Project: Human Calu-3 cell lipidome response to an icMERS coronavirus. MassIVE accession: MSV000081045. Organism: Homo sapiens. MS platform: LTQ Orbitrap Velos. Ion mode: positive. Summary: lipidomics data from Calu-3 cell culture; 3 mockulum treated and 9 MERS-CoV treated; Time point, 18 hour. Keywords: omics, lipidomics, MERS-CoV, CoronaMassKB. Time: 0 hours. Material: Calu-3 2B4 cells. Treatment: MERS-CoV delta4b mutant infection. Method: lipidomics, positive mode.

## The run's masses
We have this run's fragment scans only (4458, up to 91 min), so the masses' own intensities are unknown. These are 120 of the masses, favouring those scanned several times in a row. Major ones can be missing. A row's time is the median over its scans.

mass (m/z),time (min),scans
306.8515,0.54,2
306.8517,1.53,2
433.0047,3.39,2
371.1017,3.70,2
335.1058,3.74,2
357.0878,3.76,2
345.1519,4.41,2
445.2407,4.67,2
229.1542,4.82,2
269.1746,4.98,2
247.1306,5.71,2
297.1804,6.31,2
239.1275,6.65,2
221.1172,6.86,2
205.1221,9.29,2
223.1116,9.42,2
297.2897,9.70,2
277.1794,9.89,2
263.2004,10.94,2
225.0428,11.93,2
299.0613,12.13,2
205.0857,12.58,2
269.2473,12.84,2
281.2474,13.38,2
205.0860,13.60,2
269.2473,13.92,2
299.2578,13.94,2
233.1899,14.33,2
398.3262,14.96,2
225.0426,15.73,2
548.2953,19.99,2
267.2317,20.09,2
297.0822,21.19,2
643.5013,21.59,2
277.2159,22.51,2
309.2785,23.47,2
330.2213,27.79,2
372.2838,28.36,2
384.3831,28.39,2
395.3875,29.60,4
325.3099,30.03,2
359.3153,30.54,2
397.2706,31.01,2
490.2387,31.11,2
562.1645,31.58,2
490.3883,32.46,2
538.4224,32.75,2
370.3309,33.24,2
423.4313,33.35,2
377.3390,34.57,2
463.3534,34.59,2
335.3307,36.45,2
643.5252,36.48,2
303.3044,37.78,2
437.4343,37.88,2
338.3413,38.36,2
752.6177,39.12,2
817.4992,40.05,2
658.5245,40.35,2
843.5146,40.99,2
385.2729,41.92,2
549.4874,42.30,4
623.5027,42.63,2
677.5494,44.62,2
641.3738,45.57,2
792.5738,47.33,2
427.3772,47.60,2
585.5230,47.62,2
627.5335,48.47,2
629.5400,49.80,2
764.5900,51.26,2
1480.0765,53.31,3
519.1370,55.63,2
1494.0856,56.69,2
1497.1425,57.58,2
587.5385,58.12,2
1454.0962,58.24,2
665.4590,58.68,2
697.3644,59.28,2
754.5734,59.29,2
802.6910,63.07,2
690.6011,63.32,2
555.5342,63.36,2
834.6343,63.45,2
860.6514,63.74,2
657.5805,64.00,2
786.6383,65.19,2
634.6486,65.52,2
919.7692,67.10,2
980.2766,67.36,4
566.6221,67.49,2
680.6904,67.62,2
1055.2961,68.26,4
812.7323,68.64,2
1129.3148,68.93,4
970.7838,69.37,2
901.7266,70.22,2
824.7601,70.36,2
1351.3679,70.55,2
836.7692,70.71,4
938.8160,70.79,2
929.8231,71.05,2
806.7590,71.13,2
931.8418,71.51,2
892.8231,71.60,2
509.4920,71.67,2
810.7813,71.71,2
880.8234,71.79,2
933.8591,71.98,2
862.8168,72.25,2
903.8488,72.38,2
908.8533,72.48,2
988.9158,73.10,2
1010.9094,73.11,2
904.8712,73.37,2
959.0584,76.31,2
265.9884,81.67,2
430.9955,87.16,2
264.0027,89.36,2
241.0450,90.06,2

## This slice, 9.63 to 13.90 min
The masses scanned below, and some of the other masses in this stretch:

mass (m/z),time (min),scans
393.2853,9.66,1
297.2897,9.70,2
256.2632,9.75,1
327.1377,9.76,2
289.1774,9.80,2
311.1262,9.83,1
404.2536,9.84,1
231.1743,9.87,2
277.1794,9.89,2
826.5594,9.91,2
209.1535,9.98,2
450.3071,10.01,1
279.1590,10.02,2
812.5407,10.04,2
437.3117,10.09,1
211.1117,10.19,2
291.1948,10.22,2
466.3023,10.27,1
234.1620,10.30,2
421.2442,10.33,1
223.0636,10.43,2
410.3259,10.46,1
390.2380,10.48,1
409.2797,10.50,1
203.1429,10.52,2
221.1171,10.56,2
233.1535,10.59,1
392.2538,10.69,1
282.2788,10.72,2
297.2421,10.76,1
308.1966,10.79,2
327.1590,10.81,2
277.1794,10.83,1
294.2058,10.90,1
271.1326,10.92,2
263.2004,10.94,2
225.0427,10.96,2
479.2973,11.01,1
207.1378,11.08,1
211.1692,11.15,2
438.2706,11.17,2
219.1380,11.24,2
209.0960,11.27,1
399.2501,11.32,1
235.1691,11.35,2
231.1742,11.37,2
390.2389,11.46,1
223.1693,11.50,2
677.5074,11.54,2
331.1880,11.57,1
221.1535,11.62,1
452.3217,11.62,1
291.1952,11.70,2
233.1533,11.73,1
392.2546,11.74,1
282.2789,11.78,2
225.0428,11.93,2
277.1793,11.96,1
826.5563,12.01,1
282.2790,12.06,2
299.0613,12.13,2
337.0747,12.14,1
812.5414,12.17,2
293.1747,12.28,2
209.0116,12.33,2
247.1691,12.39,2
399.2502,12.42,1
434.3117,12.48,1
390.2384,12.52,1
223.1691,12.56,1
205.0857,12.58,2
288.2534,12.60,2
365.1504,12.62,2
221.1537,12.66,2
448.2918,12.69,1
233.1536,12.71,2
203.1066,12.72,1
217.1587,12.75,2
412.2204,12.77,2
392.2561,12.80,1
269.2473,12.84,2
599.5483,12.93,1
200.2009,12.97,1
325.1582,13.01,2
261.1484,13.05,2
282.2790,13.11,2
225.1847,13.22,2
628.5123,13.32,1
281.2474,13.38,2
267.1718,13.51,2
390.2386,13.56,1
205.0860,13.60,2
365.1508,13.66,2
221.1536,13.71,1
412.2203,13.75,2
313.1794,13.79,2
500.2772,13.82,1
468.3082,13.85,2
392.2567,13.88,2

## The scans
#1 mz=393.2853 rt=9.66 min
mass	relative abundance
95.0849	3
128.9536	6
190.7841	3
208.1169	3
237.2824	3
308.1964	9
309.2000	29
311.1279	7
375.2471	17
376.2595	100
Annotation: Ion formula probably C21H37N4O3+.
Peak formulas, by exact mass:
  376.2595 = C21H34N3O3+ (loss of NH3)
  308.1964 = C16H26N3O3+ (loss of C5H11N)
Structure candidates for C21H33N3O3 [M+NH4]+, most likely first:
  CC(C)(C)C(=O)Nc1cc(NC(=O)C(C)(C)C)cc(NC(=O)C(C)(C)C)c1, p=0.35
  N-[3,5-bis(3-methylbutanoylamino)phenyl]-3-methylbutanamide, CC(C)CC(=O)Nc1cc(NC(=O)CC(C)C)cc(NC(=O)CC(C)C)c1, p=0.18
  other, p=0.47

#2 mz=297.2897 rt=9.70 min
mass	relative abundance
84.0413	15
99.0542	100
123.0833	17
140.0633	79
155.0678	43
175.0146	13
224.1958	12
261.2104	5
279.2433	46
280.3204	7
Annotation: Ion formula C18H37N2O+; adduct and structure open. This scan alone may not settle the call.

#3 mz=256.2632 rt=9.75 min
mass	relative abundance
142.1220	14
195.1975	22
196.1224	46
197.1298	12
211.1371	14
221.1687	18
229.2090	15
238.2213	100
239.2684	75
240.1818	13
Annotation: Ion formula probably C16H34NO+. Much of the strong signal is not assigned to this ion.

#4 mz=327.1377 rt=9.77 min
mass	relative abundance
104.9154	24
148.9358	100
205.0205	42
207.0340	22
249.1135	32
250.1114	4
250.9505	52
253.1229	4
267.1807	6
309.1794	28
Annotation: Ion formula probably C23H19O2+. This scan alone may not settle the call. Much of the strong signal is not assigned to this ion.

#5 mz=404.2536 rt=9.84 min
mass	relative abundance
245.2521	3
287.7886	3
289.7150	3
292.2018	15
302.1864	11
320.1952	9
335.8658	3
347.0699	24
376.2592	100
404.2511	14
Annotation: Ion formula probably C22H34N3O4+.
Peak formulas, by exact mass:
  404.2511 = precursor
  376.2592 = C21H34N3O3+ (loss of CO)
  302.1864 = C17H24N3O2+ (loss of C5H10O2)
  292.2018 = C16H26N3O2+ (loss of C6H8O2)

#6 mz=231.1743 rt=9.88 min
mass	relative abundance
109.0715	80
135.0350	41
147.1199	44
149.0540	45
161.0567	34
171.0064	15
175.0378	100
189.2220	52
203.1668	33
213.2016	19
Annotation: Ion formula C16H23O+; adduct and structure open. This scan alone may not settle the call. Much of the strong signal is not assigned to this ion.

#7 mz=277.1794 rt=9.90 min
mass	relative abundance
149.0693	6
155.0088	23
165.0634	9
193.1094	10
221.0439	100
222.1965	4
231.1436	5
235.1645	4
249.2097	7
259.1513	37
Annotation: Ion formula C17H25O3+; adduct and structure open. This scan alone may not settle the call. Much of the strong signal is not assigned to this ion.

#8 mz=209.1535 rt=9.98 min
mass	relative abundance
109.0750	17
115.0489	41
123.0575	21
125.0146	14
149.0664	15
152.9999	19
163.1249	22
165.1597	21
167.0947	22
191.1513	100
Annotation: Ion formula probably C13H21O2+. Much of the strong signal is not assigned to this ion.

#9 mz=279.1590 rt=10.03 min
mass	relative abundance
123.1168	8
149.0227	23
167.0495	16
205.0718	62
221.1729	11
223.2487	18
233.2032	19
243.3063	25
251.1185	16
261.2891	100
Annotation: C16H23O4+; most likely C16H22O4 as [M+H]+. No structure assigned. Much of the strong signal is not assigned to this ion.

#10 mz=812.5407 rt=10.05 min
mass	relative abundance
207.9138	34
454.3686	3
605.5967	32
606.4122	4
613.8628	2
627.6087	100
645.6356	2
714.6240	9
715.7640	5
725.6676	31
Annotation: Ion formula probably C44H79NO10P+. This scan alone may not settle the call.
Peak formulas, by exact mass:
  627.6087 = C43H79O2+ (loss of CNO8P)

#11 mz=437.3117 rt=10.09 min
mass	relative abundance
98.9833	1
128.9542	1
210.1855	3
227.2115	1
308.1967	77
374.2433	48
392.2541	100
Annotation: Ion formula probably C23H41N4O4+.
Peak formulas, by exact mass:
  392.2541 = C21H34N3O4+ (loss of C2H7N)
  374.2433 = C21H32N3O3+
  308.1967 = C16H26N3O3+ (loss of C7H15NO)

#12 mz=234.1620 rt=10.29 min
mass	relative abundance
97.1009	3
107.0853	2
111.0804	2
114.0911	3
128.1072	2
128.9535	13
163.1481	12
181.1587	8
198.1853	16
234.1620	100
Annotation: Ion formula probably C12H25ClNO+. This scan alone may not settle the call.

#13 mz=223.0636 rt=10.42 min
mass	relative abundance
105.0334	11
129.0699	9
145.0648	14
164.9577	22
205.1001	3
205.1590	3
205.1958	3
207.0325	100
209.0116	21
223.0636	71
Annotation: Likely siloxane background ion.

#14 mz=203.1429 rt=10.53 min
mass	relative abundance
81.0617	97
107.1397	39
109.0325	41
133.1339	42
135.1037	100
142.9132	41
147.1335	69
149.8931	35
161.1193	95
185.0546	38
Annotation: Ion formula C14H19O+; adduct and structure open. This scan alone may not settle the call. Much of the strong signal is not assigned to this ion.

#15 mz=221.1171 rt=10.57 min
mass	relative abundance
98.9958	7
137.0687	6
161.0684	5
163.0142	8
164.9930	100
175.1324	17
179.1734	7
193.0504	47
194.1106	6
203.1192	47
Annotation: Ion formula C13H17O3+; adduct and structure open. This scan alone may not settle the call. Much of the strong signal is not assigned to this ion.

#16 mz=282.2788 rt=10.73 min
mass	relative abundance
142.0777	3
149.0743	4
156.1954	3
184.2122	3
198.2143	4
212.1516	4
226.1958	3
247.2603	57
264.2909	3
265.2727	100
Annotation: Ion formula probably C18H36NO+. Much of the strong signal is not assigned to this ion.

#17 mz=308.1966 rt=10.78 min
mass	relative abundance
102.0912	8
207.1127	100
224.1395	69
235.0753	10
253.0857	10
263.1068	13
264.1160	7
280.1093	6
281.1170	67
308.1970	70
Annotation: C16H26N3O3+; most likely C16H25N3O3 as [M+H]+. No structure assigned. This scan alone may not settle the call.
Peak formulas, by exact mass:
  308.1970 = precursor
  224.1395 = C11H18N3O2+ (loss of C5H8O)
  207.1127 = C11H15N2O2+ (loss of C5H11NO)
  102.0912 = C5H12NO+

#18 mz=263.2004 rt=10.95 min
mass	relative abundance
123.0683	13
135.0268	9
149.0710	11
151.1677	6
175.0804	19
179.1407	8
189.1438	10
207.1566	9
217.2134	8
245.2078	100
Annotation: Ion formula C17H27O2+; adduct and structure open. This scan alone may not settle the call. Much of the strong signal is not assigned to this ion.

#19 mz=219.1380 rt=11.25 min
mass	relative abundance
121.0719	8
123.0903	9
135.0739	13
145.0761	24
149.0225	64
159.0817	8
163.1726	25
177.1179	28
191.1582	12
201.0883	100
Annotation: Low-mass fragments fit 145.0761 C9H9N2+. Formula: undetermined. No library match.

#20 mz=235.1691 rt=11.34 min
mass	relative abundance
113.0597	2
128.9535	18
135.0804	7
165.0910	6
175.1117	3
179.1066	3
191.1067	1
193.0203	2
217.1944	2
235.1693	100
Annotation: C15H23O2+; most likely C15H22O2 as [M+H]+. No structure assigned.

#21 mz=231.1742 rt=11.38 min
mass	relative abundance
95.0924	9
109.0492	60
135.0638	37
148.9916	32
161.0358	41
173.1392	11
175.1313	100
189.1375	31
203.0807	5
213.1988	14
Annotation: Ion formula C16H23O+; adduct and structure open. This scan alone may not settle the call. Much of the strong signal is not assigned to this ion.

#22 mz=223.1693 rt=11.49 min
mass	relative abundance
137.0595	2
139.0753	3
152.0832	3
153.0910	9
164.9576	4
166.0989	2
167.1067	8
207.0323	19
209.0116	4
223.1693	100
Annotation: Likely siloxane background ion.

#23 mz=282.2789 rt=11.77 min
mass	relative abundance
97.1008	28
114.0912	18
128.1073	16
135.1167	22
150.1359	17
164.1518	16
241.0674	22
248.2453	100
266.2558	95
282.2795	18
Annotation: Ion formula C18H36NO+; adduct and structure open. Much of the strong signal is not assigned to this ion.

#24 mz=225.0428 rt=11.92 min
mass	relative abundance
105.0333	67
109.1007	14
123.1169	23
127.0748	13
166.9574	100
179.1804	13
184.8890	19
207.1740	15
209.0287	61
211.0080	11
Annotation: Formula: undetermined. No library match.

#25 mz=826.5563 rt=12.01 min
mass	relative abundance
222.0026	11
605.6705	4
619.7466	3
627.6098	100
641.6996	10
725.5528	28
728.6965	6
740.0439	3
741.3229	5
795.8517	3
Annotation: Ion formula probably C43H82NNaO10P+. Another ion of the same compound would help confirm this.

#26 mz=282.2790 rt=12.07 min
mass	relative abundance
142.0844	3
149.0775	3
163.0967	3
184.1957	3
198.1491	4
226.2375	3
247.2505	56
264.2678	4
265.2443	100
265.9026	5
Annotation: Ion formula probably C18H36NO+. Much of the strong signal is not assigned to this ion.

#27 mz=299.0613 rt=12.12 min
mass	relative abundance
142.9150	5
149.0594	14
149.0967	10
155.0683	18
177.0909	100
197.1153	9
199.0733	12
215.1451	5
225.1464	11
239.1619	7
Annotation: Candidate ion formulas, none certain: C13H16ClN2O2S+ 0.22. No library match.

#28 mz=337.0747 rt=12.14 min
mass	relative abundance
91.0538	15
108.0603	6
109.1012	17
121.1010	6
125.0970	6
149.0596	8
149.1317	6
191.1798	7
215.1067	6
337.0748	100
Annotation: Low-mass fragments fit 121.1010 C9H13+, 109.1012 C8H13+, 91.0538 C7H7+. Possible markers: 91.0538 (benzyl or tropylium). Candidate ion formulas, none certain: C18H19Cl2O2+ 0.43. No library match.

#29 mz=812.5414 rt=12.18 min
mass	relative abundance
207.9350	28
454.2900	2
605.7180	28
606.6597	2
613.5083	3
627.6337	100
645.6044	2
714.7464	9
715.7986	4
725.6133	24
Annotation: Ion formula probably C44H79NO10P+. This scan alone may not settle the call. Much of the strong signal is not assigned to this ion.

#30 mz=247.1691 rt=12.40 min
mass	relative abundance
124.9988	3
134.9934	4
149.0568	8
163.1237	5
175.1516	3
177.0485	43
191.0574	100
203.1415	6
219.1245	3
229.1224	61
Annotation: Ion formula C16H23O2+; adduct and structure open. This scan alone may not settle the call. Much of the strong signal is not assigned to this ion.

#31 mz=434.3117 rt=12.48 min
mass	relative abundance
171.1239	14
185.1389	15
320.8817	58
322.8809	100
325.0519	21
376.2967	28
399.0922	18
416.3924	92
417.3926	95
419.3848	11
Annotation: Low-mass fragments fit 171.1239 C7H15N4O+. Formula: undetermined. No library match.

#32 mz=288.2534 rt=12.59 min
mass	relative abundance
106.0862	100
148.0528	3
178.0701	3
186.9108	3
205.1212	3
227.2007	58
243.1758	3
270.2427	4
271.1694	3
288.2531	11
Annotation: [M+H]+ of C16H33NO3; probably Lauryl diethanolamide, CCCCCCCCCCCC(=O)N(CCO)CCO or a near isomer. Class: Fatty Acyls.
Peak formulas, by exact mass:
  288.2531 = precursor
  227.2007 = C14H27O2+ (loss of C2H7NO)
  106.0862 = C4H12NO2+ (loss of C12H22O)
Structure candidates for C16H33NO3 [M+H]+, most likely first:
  Lauryl diethanolamide, CCCCCCCCCCCC(=O)N(CCO)CCO, p=0.43
  other, p=0.57

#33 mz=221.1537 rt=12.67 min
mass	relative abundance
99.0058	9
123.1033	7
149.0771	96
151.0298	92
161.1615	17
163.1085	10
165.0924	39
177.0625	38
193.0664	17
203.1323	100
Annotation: Ion formula C14H21O2+; adduct and structure open. This scan alone may not settle the call. Much of the strong signal is not assigned to this ion.

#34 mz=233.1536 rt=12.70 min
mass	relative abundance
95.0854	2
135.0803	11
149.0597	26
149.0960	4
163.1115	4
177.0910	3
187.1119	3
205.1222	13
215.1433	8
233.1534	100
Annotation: Ion formula C15H21O2+; adduct and structure open.
Peak formulas, by exact mass:
  233.1534 = precursor
  215.1433 = C15H19O+ (loss of H2O)
  205.1222 = C13H17O2+ (loss of C2H4)
  187.1119 = C13H15O+ (loss of C2H6O)
  177.0910 = C11H13O2+ (loss of C4H8)
  163.1115 = C11H15O+ (loss of C4H6O)
  149.0960 = C10H13O+ (loss of C5H8O)
  149.0597 = C9H9O2+ (loss of C6H12)
  135.0803 = C9H11O+ (loss of C6H10O)
  95.0854 = C7H11+ (loss of C8H10O2)

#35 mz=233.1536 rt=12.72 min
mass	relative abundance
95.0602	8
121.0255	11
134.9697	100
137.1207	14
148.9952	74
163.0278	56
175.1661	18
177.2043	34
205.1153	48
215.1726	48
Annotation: Ion formula probably C15H21O2+. This scan alone may not settle the call. Much of the strong signal is not assigned to this ion.

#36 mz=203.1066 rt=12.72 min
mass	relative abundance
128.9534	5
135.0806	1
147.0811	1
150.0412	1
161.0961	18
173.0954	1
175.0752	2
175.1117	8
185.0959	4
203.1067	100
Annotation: Ion formula C13H15O2+; adduct and structure open.
Peak formulas, by exact mass:
  203.1067 = precursor
  185.0959 = C13H13O+ (loss of H2O)
  175.1117 = C12H15O+ (loss of CO)
  175.0752 = C11H11O2+ (loss of C2H4)
  173.0954 = C12H13O+ (loss of CH2O)
  161.0961 = C11H13O+ (loss of C2H2O)
  147.0811 = C10H11O+ (loss of C3H4O)
  135.0806 = C9H11O+ (loss of C4H4O)

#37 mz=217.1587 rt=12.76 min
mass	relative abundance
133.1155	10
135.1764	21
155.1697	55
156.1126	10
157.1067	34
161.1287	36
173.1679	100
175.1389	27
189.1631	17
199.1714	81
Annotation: Ion formula C15H21O+; adduct and structure open. This scan alone may not settle the call. Much of the strong signal is not assigned to this ion.

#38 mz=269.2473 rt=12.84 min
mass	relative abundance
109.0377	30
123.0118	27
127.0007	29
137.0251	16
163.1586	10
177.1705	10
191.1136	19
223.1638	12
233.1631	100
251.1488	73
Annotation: Ion formula C17H33O2+; adduct and structure open. This scan alone may not settle the call. Much of the strong signal is not assigned to this ion.

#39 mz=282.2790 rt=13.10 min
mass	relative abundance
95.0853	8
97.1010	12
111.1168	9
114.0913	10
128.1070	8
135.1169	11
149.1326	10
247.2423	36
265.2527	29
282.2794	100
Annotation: A weak lead: FA 18:1 amide, C18H35NO, [M+H]+.
Peak formulas, by exact mass:
  282.2794 = precursor
  265.2527 = C18H33O+ (loss of NH3)
  247.2423 = C18H31+ (loss of H2O + NH3)
  149.1326 = C11H17+
  135.1169 = C10H15+
  128.1070 = C7H14NO+ (loss of C11H22)
  114.0913 = C6H12NO+ (loss of C12H24)
  111.1168 = C8H15+ (loss of C10H21NO)
  97.1010 = C7H13+ (loss of C11H23NO)
  95.0853 = C7H11+ (loss of C11H25NO)

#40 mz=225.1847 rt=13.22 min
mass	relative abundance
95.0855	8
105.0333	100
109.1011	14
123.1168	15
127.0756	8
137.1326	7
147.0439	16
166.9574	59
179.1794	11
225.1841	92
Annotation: C14H25O2+; most likely C14H24O2 as [M+H]+. No structure assigned.

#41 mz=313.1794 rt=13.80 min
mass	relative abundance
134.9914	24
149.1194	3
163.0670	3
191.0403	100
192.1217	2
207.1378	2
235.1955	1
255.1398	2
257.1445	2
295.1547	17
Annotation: Ion formula C20H25O3+; adduct and structure open. This scan alone may not settle the call. Much of the strong signal is not assigned to this ion.

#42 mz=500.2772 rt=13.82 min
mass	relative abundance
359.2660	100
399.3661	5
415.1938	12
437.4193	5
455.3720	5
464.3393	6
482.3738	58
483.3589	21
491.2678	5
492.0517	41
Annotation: Ion formula C25H43NO7P+; adduct and structure open. This scan alone may not settle the call.

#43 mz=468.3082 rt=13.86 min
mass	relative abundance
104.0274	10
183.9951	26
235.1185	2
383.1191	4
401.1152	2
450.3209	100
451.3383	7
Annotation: Ion formula probably C22H47NO7P+. This scan alone may not settle the call. Much of the strong signal is not assigned to this ion.

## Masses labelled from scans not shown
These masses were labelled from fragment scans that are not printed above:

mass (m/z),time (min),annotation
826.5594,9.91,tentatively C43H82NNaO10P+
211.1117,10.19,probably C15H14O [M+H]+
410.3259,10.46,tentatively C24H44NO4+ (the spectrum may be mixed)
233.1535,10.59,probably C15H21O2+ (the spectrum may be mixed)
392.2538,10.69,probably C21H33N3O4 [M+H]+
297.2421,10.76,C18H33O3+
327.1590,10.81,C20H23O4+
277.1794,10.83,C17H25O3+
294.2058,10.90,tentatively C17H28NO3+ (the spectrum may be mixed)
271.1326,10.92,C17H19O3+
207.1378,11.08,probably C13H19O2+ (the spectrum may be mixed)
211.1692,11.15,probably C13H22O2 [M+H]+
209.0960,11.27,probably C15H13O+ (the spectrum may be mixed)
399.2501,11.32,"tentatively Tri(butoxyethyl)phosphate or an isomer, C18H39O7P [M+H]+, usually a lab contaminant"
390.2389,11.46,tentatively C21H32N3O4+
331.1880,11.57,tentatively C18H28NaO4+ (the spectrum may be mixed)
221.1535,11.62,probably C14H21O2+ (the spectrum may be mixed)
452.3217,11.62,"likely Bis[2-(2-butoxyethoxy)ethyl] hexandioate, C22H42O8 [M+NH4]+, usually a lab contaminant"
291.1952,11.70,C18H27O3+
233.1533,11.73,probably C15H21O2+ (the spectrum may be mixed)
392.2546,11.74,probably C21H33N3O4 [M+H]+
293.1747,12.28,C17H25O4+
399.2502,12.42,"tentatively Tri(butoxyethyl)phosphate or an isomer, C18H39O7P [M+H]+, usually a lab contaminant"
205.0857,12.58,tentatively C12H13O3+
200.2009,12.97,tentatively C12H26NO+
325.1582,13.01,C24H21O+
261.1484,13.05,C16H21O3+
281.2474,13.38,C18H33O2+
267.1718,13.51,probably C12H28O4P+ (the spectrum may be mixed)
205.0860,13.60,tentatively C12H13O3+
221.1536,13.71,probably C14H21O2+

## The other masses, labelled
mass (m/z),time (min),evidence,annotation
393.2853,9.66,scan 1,tentatively C21H37N4O3+
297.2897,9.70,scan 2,probably C18H37N2O+
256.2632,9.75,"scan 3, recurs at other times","tentatively C16H34NO+ (the spectrum may be mixed) (perhaps background, or a peak's tail)"
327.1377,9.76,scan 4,tentatively C23H19O2+ (the spectrum may be mixed)
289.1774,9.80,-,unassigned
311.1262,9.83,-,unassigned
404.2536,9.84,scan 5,tentatively C22H34N3O4+
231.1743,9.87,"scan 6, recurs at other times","probably C16H23O+ (the spectrum may be mixed) (perhaps background, or a peak's tail)"
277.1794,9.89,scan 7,probably C17H25O3+ (the spectrum may be mixed)
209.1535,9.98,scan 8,tentatively C13H21O2+ (the spectrum may be mixed)
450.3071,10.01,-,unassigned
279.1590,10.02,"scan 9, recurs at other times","probably C16H22O4 [M+H]+ (the spectrum may be mixed) (perhaps background, or a peak's tail)"
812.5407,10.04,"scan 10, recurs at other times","tentatively C44H79NO10P+ (perhaps background, or a peak's tail)"
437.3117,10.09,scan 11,tentatively C23H41N4O4+
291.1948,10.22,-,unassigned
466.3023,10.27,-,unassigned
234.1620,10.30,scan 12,tentatively C12H25ClNO+
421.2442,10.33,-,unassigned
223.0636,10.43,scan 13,probably a siloxane background ion
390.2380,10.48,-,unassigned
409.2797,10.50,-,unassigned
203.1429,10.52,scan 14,probably C14H19O+ (the spectrum may be mixed)
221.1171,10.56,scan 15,probably C13H17O3+ (the spectrum may be mixed)
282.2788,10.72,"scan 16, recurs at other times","tentatively C18H36NO+ (the spectrum may be mixed) (perhaps background, or a peak's tail)"
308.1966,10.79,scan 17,probably C16H25N3O3 [M+H]+
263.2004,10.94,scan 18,probably C17H27O2+ (the spectrum may be mixed)
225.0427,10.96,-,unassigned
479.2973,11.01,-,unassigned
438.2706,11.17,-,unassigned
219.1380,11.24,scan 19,unassigned
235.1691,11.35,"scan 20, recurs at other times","probably C15H22O2 [M+H]+ (perhaps background, or a peak's tail)"
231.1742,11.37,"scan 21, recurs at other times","probably C16H23O+ (the spectrum may be mixed) (perhaps background, or a peak's tail)"
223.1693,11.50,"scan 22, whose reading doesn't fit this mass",unassigned
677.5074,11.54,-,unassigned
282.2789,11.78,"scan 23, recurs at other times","probably C18H36NO+ (the spectrum may be mixed) (perhaps background, or a peak's tail)"
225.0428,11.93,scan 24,unassigned
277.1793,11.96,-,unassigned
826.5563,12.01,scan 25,tentatively C43H82NNaO10P+
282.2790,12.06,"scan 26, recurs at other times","tentatively C18H36NO+ (the spectrum may be mixed) (perhaps background, or a peak's tail)"
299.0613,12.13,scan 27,unassigned
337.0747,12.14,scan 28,unassigned
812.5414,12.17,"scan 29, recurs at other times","tentatively C44H79NO10P+ (the spectrum may be mixed) (perhaps background, or a peak's tail)"
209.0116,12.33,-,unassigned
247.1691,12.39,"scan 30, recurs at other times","probably C16H23O2+ (the spectrum may be mixed) (perhaps background, or a peak's tail)"
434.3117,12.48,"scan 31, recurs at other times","unassigned (perhaps background, or a peak's tail)"
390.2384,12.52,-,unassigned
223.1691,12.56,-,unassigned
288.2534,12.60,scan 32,"likely Lauryl diethanolamide or an isomer, C16H33NO3 [M+H]+, usually a lab contaminant"
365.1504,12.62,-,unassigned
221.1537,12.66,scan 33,probably C14H21O2+ (the spectrum may be mixed)
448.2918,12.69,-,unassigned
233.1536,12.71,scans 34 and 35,C15H21O2+
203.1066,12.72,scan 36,C13H15O2+
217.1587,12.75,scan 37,probably C15H21O+ (the spectrum may be mixed)
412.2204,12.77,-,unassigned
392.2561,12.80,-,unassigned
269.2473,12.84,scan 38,probably C17H33O2+ (the spectrum may be mixed)
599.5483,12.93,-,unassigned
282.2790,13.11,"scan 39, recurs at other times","tentatively FA 18:1 amide, C18H35NO [M+H]+, usually a lab contaminant (perhaps background, or a peak's tail)"
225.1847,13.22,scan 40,probably C14H24O2 [M+H]+
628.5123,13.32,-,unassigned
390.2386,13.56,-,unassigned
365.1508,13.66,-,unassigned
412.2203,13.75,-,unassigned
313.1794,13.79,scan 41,probably C20H25O3+ (the spectrum may be mixed)
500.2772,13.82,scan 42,probably C25H43NO7P+
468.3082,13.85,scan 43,tentatively C22H47NO7P+ (the spectrum may be mixed)
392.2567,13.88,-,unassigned